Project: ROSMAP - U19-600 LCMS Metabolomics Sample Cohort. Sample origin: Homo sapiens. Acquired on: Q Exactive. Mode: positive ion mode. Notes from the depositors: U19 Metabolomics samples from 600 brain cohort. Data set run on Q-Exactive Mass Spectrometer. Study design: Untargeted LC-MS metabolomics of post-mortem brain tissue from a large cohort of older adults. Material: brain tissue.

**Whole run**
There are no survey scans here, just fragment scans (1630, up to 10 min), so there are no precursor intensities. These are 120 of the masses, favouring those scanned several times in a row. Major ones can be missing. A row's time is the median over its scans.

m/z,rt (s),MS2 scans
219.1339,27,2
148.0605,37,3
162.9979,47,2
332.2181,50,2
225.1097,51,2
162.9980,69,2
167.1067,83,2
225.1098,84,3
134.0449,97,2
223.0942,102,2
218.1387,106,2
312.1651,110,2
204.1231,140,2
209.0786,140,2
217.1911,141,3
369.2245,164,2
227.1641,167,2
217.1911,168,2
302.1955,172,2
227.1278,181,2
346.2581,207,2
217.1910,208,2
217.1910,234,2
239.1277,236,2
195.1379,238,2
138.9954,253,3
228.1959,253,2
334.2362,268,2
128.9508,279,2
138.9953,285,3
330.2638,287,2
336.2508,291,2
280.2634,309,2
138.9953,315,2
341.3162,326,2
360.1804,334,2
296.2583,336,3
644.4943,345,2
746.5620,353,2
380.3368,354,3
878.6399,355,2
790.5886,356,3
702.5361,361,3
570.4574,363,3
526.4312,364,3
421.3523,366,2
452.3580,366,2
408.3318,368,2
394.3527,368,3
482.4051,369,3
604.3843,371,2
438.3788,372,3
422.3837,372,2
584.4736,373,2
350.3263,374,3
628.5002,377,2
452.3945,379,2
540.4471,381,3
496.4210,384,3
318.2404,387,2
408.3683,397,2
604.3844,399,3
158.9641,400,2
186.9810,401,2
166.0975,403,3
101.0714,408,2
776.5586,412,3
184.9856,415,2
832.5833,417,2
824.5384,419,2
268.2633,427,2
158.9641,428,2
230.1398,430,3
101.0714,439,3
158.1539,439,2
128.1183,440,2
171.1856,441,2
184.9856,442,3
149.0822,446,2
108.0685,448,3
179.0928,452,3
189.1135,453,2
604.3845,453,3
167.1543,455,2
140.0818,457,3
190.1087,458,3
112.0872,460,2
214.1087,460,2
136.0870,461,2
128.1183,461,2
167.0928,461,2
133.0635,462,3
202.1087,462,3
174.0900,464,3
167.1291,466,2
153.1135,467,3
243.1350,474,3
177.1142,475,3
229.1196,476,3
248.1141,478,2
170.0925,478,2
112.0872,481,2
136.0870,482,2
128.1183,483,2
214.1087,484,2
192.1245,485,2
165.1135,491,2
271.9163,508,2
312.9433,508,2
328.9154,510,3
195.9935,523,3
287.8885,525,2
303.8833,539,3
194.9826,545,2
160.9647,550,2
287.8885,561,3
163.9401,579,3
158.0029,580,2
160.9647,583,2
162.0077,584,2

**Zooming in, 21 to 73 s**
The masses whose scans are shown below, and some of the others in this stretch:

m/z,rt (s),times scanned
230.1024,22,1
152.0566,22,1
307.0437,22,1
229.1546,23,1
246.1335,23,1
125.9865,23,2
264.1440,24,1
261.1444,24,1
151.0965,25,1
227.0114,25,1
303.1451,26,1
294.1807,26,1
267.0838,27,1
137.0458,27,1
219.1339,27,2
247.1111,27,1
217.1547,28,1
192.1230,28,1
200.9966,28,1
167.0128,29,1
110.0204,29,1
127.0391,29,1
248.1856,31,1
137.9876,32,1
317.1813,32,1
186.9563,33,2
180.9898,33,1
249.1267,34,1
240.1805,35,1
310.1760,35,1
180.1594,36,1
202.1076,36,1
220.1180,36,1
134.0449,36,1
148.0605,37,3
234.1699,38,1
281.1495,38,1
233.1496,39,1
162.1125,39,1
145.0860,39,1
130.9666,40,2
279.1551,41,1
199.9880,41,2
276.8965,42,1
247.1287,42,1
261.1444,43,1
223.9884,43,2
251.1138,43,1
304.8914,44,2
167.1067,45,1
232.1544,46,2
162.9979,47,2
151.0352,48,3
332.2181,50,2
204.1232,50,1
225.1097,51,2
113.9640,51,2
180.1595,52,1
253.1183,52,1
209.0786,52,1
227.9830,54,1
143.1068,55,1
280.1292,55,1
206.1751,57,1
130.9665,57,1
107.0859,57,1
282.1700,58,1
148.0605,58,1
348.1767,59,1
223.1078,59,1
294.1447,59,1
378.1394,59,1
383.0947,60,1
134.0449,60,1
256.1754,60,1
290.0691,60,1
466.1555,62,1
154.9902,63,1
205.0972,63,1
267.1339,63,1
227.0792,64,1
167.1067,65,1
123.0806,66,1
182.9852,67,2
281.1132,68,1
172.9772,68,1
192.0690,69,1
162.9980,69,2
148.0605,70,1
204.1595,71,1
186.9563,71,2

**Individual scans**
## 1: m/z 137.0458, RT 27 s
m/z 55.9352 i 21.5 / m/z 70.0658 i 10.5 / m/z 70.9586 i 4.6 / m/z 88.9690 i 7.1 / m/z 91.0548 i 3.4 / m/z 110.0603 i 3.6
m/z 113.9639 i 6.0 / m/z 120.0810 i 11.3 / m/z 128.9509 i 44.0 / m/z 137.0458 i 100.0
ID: C5H5N4O+; most likely C5H4N4O as [M+H]+. No structure assigned.

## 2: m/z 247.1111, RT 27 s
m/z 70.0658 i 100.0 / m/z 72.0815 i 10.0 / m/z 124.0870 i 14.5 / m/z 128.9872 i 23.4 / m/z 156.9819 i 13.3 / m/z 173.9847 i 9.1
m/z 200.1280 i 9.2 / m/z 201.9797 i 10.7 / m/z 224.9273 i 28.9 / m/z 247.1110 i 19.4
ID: Tentatively Prolyl-Methionine, CSCCC(NC(=O)C1CCCN1)C(=O)O or a related isomer (C10H18N2O3S, [M+H]+). Likely class: Carboxylic acids and derivatives.
Structure candidates for C10H18N2O3S [M+H]+, most likely first:
- Prolyl-Methionine, CSCCC(NC(=O)C1CCCN1)C(=O)O, p=39%
- not listed, p=61%

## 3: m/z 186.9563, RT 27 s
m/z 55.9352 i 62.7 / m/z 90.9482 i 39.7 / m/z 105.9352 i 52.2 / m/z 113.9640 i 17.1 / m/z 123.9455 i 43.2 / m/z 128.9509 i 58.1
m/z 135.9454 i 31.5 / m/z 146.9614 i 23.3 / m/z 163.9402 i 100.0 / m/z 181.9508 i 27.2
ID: Reads as inorganic or metal-containing ion.

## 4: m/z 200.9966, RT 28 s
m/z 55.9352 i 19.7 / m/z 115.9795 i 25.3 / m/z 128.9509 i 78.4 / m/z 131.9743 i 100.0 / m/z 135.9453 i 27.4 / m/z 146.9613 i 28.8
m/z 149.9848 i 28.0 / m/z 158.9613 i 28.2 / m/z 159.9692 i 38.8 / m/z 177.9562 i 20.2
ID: Reads as inorganic or metal-containing ion.

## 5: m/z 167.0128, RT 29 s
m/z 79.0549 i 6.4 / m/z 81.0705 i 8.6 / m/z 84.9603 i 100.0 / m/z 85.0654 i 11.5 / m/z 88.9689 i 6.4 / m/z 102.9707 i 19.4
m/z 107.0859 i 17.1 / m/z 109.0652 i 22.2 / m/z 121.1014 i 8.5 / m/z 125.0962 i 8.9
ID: Likely calcium adduct ion: CaC5H7N2O2+.

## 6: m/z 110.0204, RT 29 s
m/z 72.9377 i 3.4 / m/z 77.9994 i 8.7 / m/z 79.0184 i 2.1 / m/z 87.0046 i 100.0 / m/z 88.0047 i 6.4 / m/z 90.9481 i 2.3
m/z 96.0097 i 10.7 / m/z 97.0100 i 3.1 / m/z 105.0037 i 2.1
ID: Reads as inorganic or metal-containing ion.

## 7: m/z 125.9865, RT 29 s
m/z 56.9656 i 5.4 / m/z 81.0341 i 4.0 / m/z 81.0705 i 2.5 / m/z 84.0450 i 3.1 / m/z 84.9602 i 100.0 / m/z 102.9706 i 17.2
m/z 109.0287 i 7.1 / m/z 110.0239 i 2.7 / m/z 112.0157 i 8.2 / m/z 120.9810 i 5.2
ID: Likely calcium adduct ion: CaC3H4NO2+.

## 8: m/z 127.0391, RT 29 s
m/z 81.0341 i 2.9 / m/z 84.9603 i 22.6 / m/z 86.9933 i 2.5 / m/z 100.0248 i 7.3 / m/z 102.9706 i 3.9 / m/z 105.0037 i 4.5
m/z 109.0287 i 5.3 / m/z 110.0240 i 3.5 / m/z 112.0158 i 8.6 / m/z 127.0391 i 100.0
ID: Precursor loses H2O to 109.0287, CH2O2 to 81.0341. Assigned product ions: 109.0287 C6H5O2+, 81.0341 C5H5O+. The ion is C6H7O3+.

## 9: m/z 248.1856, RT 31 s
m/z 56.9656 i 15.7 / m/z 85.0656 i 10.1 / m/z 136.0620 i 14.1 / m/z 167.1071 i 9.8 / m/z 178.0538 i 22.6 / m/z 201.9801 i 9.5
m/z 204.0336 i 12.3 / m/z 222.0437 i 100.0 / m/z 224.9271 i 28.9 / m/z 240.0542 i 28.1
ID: Ion formula probably C12H26NO4+. This scan alone may not settle the call. Some main peaks are unassigned, so the spectrum may be mixed.

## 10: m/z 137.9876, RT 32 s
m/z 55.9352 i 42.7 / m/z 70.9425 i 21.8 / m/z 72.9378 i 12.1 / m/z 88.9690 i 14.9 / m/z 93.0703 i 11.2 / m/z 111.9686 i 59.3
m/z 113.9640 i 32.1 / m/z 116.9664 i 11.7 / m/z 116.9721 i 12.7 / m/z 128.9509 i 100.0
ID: Reads as inorganic or metal-containing ion.

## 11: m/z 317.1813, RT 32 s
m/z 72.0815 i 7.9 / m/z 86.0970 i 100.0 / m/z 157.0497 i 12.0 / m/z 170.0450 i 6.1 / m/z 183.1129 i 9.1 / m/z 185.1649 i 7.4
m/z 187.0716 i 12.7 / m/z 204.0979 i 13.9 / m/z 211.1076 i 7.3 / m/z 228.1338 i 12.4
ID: C13H25N4O5+; most likely C13H24N4O5 as [M+H]+. No structure assigned.

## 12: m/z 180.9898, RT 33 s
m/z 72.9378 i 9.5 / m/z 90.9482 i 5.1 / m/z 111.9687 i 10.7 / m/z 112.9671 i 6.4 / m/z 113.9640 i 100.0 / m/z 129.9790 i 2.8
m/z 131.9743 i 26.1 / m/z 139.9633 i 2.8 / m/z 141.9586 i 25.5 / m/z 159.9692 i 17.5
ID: Reads as inorganic or metal-containing ion.

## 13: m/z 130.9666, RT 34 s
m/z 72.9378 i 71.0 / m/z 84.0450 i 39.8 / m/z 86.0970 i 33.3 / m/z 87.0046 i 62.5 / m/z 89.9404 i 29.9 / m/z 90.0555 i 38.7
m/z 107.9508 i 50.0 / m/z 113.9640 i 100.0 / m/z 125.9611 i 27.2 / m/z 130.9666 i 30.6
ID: Likely iron adduct ion: FeC2H5NO2+.

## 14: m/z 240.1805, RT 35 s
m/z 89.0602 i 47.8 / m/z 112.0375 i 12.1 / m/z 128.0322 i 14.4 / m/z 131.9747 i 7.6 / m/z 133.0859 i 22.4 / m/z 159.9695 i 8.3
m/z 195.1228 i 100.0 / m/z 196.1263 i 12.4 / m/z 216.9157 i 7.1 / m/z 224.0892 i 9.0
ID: Precursor loses C2H7N to 195.1228. [M+NH4]+ of C10H22O5; best candidate, uncertain: 3,6,9,12-Tetraoxatetradecan-1-ol, CCOCCOCCOCCOCCO. This scan alone may not settle the call.
Structure candidates for C10H22O5 [M+NH4]+, most likely first:
- 3,6,9,12-Tetraoxatetradecan-1-ol, CCOCCOCCOCCOCCO, p=55%
- not listed, p=45%

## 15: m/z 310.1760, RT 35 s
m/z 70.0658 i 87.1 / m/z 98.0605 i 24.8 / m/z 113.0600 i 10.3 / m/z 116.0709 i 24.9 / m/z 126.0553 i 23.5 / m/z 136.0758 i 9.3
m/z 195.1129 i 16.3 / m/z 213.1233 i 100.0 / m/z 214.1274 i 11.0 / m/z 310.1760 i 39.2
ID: [M+H]+ of C15H23N3O4; probably Pro-Pro-Pro, O=C(O)C1CCCN1C(=O)C1CCCN1C(=O)C1CCCN1 or a near isomer.

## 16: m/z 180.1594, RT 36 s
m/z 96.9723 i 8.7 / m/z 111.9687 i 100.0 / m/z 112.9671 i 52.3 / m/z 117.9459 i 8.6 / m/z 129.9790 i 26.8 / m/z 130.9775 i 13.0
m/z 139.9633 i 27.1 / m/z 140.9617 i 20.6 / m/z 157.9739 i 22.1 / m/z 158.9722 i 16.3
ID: Reads as inorganic or metal-containing ion. This scan alone may not settle the call.

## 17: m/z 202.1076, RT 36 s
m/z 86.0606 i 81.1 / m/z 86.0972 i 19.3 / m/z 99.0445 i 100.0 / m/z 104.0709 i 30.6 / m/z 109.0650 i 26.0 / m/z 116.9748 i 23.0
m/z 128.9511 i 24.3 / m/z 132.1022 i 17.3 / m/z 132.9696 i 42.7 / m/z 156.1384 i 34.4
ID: [M+H]+ of C9H15NO4; best candidate, uncertain: 4-(4-oxopentanoylamino)butanoic acid, CC(=O)CCC(=O)NCCCC(=O)O.
Structure candidates for C9H15NO4 [M+H]+, most likely first:
- 4-(4-oxopentanoylamino)butanoic acid, CC(=O)CCC(=O)NCCCC(=O)O, p=67%
- not listed, p=33%

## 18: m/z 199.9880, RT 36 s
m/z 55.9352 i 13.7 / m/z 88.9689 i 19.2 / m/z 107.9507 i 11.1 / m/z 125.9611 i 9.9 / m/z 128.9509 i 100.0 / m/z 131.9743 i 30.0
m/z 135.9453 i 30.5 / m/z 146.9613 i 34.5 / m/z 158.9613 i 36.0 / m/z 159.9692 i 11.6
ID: Reads as inorganic or metal-containing ion.

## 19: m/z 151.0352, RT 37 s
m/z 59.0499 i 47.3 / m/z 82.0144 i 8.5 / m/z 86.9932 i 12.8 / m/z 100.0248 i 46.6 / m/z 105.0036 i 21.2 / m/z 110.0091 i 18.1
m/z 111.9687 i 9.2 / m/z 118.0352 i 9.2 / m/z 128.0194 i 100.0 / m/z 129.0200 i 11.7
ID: Likely magnesium adduct ion: MgC5H7N2O2+. This scan alone may not settle the call.

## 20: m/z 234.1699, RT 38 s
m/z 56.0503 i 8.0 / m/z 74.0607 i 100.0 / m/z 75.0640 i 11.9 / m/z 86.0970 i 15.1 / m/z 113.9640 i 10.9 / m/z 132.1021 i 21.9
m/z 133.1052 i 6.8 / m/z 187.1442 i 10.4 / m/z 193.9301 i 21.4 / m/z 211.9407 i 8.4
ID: Fragments: 132.1021 C6H14NO2+, 86.0970 C5H12N+, 74.0607 C3H8NO+. Ion formula probably C11H24NO4+.

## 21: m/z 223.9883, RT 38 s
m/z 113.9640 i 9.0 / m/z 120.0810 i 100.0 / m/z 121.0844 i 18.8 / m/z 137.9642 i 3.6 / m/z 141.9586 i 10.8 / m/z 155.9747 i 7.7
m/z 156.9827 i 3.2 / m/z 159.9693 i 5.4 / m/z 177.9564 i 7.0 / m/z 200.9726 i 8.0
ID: Reads as inorganic or metal-containing ion.

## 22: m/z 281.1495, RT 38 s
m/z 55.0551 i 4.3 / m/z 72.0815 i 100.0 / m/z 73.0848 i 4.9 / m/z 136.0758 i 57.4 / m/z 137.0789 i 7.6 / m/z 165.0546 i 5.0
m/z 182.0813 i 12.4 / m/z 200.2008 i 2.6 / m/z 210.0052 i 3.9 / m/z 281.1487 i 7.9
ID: [M+H]+ of C14H20N2O4; probably Val-Tyr, CC(C)C(N)C(=O)NC(Cc1ccc(O)cc1)C(=O)O or a near isomer.

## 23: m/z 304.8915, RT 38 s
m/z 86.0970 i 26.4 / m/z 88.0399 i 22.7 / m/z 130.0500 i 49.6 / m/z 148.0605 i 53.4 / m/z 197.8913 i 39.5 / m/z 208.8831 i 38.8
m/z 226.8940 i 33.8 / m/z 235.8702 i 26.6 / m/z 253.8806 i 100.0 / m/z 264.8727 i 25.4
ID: Reads as inorganic or metal-containing ion.

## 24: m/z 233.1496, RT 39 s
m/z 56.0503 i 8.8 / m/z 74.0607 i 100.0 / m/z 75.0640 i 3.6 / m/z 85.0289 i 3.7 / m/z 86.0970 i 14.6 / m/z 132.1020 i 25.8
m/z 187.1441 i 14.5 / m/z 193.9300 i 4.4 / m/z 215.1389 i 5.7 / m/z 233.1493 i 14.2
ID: Precursor loses CH2O2 to 187.1441. Fragment formulas: 132.1020 C6H14NO2+, 86.0970 C5H12N+, 74.0607 C3H8NO+. C10H21N2O4+; most likely C10H20N2O4 as [M+H]+. No structure assigned. Likely class: Carboxylic acids and derivatives.

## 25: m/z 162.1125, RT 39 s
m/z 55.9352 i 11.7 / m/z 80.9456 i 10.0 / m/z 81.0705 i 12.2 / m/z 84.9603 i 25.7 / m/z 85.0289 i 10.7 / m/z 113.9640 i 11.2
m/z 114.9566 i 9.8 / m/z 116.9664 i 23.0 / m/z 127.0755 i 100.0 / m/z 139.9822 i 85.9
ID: Precursor loses H2O + NH3 to 127.0755. Peaks explained: 127.0755 C7H11O2+, 85.0289 C4H5O2+, 81.0705 C6H9+. C7H16NO3+; most likely C7H12O3 as [M+NH4]+. No structure assigned. Some main peaks are unassigned, so the spectrum may be mixed.

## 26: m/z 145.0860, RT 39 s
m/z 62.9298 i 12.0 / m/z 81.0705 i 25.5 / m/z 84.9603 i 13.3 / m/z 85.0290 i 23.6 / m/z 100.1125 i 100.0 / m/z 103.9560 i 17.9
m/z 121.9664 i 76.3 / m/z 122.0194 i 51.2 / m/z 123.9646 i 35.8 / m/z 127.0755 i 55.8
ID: Comes out with scan 25, and together they fit one molecule, C7H12O3, as [M+NH4]+ there and [M+H]+ here. The ion is then C7H13O3+.

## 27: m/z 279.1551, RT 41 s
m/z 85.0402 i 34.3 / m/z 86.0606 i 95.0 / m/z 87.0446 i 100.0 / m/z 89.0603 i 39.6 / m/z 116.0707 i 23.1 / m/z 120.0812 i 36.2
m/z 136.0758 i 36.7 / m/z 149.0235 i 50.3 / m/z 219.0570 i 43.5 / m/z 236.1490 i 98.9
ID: Precursor loses HNCO to 236.1490. Assigned product ions: 236.1490 C10H22NO5+, 87.0446 C4H7O2+, 86.0606 C4H8NO+. Ion formula probably C11H23N2O6+.

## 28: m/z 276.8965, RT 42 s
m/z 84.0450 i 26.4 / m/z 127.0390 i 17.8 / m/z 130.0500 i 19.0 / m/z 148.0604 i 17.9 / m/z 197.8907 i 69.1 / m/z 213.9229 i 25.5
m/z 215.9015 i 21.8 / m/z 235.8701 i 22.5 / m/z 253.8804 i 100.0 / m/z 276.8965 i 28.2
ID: Reads as inorganic or metal-containing ion.

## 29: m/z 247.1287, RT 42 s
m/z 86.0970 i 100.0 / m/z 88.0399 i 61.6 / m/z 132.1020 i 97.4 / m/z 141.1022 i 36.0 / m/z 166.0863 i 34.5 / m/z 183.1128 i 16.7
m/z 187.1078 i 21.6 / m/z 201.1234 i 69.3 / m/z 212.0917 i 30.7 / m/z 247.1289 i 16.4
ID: Precursor loses H2O + NH3 to 212.0917, CH2O2 to 201.1234, C2H4O2 to 187.1078, CH2O2 + H2O to 183.1128. Fragment formulas: 201.1234 C9H17N2O3+, 132.1020 C6H14NO2+, 86.0970 C5H12N+. C10H19N2O5+; most likely C10H18N2O5 as [M+H]+. No structure assigned.
Structure candidates for C10H18N2O5 [M+H]+, most likely first:
- Asp-Ile, CCC(C)C(NC(=O)C(N)CC(=O)O)C(=O)O, p=23%
- aspartylleucine, CC(C)CC(NC(=O)C(N)CC(=O)O)C(=O)O, p=15%
- not listed, p=62%

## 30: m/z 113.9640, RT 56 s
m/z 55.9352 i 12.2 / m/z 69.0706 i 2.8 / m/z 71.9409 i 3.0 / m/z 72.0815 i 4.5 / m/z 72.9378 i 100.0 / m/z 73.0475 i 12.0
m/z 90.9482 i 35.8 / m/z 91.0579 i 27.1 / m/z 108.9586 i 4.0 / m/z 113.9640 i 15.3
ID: Likely iron adduct ion: FeC2H4NO+.

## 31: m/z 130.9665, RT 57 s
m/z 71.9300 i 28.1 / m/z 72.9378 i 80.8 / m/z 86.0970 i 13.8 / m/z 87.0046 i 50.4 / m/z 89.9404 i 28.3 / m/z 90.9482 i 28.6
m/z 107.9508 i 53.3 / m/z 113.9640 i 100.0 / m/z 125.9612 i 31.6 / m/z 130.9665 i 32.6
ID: Likely iron adduct ion: FeC2H5NO2+.

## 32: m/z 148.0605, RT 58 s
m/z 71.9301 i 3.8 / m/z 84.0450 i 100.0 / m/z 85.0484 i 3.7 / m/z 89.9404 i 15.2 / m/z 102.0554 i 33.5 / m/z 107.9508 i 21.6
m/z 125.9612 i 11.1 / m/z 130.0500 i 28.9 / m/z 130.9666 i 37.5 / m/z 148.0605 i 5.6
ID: Precursor loses H2O to 130.0500, CH2O2 to 102.0554, CH2O2 + H2O to 84.0450. [M+H]+ of C5H9NO4, probably glutamic acid, NC(CCC(=O)O)C(=O)O. This scan alone may not settle the call.
Structure candidates for C5H9NO4 [M+H]+, most likely first:
- glutamic acid, NC(CCC(=O)O)C(=O)O, p=88%
- not listed, p=12%

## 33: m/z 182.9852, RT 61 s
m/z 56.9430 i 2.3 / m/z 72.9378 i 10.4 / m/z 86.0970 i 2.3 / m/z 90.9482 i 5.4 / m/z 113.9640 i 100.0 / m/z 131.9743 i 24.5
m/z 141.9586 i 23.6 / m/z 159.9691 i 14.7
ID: Reads as inorganic or metal-containing ion.

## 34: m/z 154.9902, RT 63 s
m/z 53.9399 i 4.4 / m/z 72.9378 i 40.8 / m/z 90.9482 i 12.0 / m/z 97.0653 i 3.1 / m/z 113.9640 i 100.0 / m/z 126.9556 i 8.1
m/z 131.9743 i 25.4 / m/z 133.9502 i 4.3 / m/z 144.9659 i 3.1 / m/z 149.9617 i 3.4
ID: Reads as inorganic or metal-containing ion.

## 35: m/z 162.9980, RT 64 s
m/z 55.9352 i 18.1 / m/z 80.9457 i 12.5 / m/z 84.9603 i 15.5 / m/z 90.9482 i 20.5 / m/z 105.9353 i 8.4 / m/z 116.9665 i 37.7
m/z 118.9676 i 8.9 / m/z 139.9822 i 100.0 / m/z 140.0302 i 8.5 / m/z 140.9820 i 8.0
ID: Reads as inorganic or metal-containing ion.

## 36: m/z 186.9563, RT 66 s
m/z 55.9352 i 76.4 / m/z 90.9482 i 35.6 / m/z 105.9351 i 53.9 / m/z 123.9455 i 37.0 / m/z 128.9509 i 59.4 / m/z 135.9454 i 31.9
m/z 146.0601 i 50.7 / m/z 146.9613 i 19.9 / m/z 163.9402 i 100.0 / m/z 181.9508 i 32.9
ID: Reads as inorganic or metal-containing ion.

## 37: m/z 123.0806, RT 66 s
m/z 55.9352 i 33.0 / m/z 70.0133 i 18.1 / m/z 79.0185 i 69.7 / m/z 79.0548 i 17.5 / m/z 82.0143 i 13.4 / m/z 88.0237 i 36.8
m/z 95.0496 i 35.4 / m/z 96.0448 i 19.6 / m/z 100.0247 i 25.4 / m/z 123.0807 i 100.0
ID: Precursor loses C2H4 to 95.0496. Peaks explained: 95.0496 C6H7O+, 79.0185 C5H3O+. C8H11O+; most likely C8H10O as [M+H]+. No structure assigned.

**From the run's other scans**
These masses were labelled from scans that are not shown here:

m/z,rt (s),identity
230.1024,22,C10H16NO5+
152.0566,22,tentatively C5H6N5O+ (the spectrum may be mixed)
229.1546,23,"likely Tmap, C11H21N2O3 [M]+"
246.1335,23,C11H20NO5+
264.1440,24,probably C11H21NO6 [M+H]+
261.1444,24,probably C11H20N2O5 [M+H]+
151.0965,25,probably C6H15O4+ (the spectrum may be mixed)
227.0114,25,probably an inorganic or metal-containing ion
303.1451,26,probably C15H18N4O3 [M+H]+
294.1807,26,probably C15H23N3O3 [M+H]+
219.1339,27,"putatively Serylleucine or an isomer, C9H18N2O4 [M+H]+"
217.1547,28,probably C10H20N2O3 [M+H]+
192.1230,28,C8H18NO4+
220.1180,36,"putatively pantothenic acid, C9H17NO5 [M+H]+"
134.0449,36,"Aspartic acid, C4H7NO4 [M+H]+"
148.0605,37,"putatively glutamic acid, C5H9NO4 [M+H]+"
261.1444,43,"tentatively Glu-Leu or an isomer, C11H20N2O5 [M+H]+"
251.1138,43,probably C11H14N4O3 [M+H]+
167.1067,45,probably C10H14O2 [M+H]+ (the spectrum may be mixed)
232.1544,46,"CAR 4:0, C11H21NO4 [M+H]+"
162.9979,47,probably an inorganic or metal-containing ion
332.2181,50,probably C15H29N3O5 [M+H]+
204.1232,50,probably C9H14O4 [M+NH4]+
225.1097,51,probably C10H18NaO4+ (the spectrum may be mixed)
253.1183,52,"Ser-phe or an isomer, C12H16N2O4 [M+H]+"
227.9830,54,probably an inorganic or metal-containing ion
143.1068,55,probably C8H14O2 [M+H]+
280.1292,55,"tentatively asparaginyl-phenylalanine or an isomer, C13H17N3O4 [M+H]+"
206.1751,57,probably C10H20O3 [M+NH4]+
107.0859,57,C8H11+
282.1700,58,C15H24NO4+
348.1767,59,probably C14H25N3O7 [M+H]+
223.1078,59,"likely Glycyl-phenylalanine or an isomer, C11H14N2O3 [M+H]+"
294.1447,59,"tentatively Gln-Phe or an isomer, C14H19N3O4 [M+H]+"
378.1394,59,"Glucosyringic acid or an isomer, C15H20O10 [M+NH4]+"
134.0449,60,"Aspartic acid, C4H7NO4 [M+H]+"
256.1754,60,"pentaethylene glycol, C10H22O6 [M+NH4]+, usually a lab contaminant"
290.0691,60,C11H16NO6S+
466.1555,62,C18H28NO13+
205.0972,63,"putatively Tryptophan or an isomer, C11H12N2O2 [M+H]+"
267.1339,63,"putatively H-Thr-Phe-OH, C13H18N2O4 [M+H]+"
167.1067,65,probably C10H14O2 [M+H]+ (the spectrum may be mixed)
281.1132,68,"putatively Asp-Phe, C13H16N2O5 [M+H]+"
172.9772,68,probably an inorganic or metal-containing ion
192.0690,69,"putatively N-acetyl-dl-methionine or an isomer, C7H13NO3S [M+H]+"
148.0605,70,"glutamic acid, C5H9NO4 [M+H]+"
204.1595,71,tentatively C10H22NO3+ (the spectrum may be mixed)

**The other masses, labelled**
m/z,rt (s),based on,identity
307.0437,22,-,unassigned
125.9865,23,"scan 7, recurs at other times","probably a calcium adduct ion (perhaps background, or a peak's tail)"
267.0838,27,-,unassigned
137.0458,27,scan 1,probably C5H4N4O [M+H]+
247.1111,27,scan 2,"tentatively Prolyl-Methionine or an isomer, C10H18N2O3S [M+H]+"
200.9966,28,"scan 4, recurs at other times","probably an inorganic or metal-containing ion (perhaps background, or a peak's tail)"
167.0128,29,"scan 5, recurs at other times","probably a calcium adduct ion (perhaps background, or a peak's tail)"
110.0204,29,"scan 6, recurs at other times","probably an inorganic or metal-containing ion (perhaps background, or a peak's tail)"
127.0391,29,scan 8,probably C6H7O3+
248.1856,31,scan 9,tentatively C12H26NO4+ (the spectrum may be mixed)
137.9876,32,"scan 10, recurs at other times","probably an inorganic or metal-containing ion (perhaps background, or a peak's tail)"
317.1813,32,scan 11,probably C13H24N4O5 [M+H]+
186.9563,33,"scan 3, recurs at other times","probably an inorganic or metal-containing ion (perhaps background, or a peak's tail)"
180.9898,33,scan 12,probably an inorganic or metal-containing ion
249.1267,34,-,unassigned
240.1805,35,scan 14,"tentatively 3,6,9,12-Tetraoxatetradecan-1-ol, C10H22O5 [M+NH4]+, usually a lab contaminant"
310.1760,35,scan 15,"likely Pro-Pro-Pro or an isomer, C15H23N3O4 [M+H]+"
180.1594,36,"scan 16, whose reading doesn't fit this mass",unassigned
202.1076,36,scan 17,"tentatively 4-(4-oxopentanoylamino)butanoic acid, C9H15NO4 [M+H]+"
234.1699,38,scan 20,tentatively C11H24NO4+
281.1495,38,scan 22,"likely Val-Tyr or an isomer, C14H20N2O4 [M+H]+"
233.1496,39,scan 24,probably C10H20N2O4 [M+H]+
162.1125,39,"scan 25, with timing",probably [M+NH4]+ of the molecule that gives 145.0860 (C7H12O3)
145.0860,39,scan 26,probably C7H12O3 [M+H]+ (the spectrum may be mixed)
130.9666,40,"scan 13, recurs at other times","probably an iron adduct ion (perhaps background, or a peak's tail)"
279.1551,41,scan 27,tentatively C11H23N2O6+
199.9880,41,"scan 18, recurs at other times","probably an inorganic or metal-containing ion (perhaps background, or a peak's tail)"
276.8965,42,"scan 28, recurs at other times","probably an inorganic or metal-containing ion (perhaps background, or a peak's tail)"
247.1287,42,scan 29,probably C10H18N2O5 [M+H]+
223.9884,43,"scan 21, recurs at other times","probably an inorganic or metal-containing ion (perhaps background, or a peak's tail)"
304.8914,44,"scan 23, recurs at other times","probably an inorganic or metal-containing ion (perhaps background, or a peak's tail)"
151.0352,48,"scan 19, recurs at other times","probably a magnesium adduct ion (perhaps background, or a peak's tail)"
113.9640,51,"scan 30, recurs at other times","probably an iron adduct ion (perhaps background, or a peak's tail)"
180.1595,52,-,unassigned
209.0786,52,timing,probably [M+Na]+ of the molecule that gives 204.1232 (C9H14O4)
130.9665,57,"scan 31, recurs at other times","probably an iron adduct ion (perhaps background, or a peak's tail)"
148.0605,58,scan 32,"likely glutamic acid, C5H9NO4 [M+H]+"
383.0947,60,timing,probably [M+Na]+ of the molecule that gives 378.1394 (Glucosyringic acid or an isomer)
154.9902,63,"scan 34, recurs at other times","probably an inorganic or metal-containing ion (perhaps background, or a peak's tail)"
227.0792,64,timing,probably [M+Na]+ of the molecule that gives 205.0972 (putatively Tryptophan or an isomer)
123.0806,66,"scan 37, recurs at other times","probably C8H10O [M+H]+ (perhaps background, or a peak's tail)"
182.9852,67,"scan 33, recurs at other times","probably an inorganic or metal-containing ion (perhaps background, or a peak's tail)"
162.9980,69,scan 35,probably an inorganic or metal-containing ion
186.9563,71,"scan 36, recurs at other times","probably an inorganic or metal-containing ion (perhaps background, or a peak's tail)"

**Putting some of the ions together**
- At 39 s, 2 masses probably come from one molecule, C7H12O3: 145.0860 [M+H]+ and 162.1125 [M+NH4]+.
- At 50 s, 2 masses probably come from one molecule, C9H14O4: 204.1232 [M+NH4]+ and 209.0786 [M+Na]+.
- At 59 s, 2 masses probably come from one molecule, Glucosyringic acid or an isomer (C15H20O10): 378.1394 [M+NH4]+ and 383.0947 [M+Na]+.
- At 63 s, 2 masses probably come from one molecule, putatively Tryptophan or an isomer (C11H12N2O2): 205.0972 [M+H]+ and 227.0792 [M+Na]+.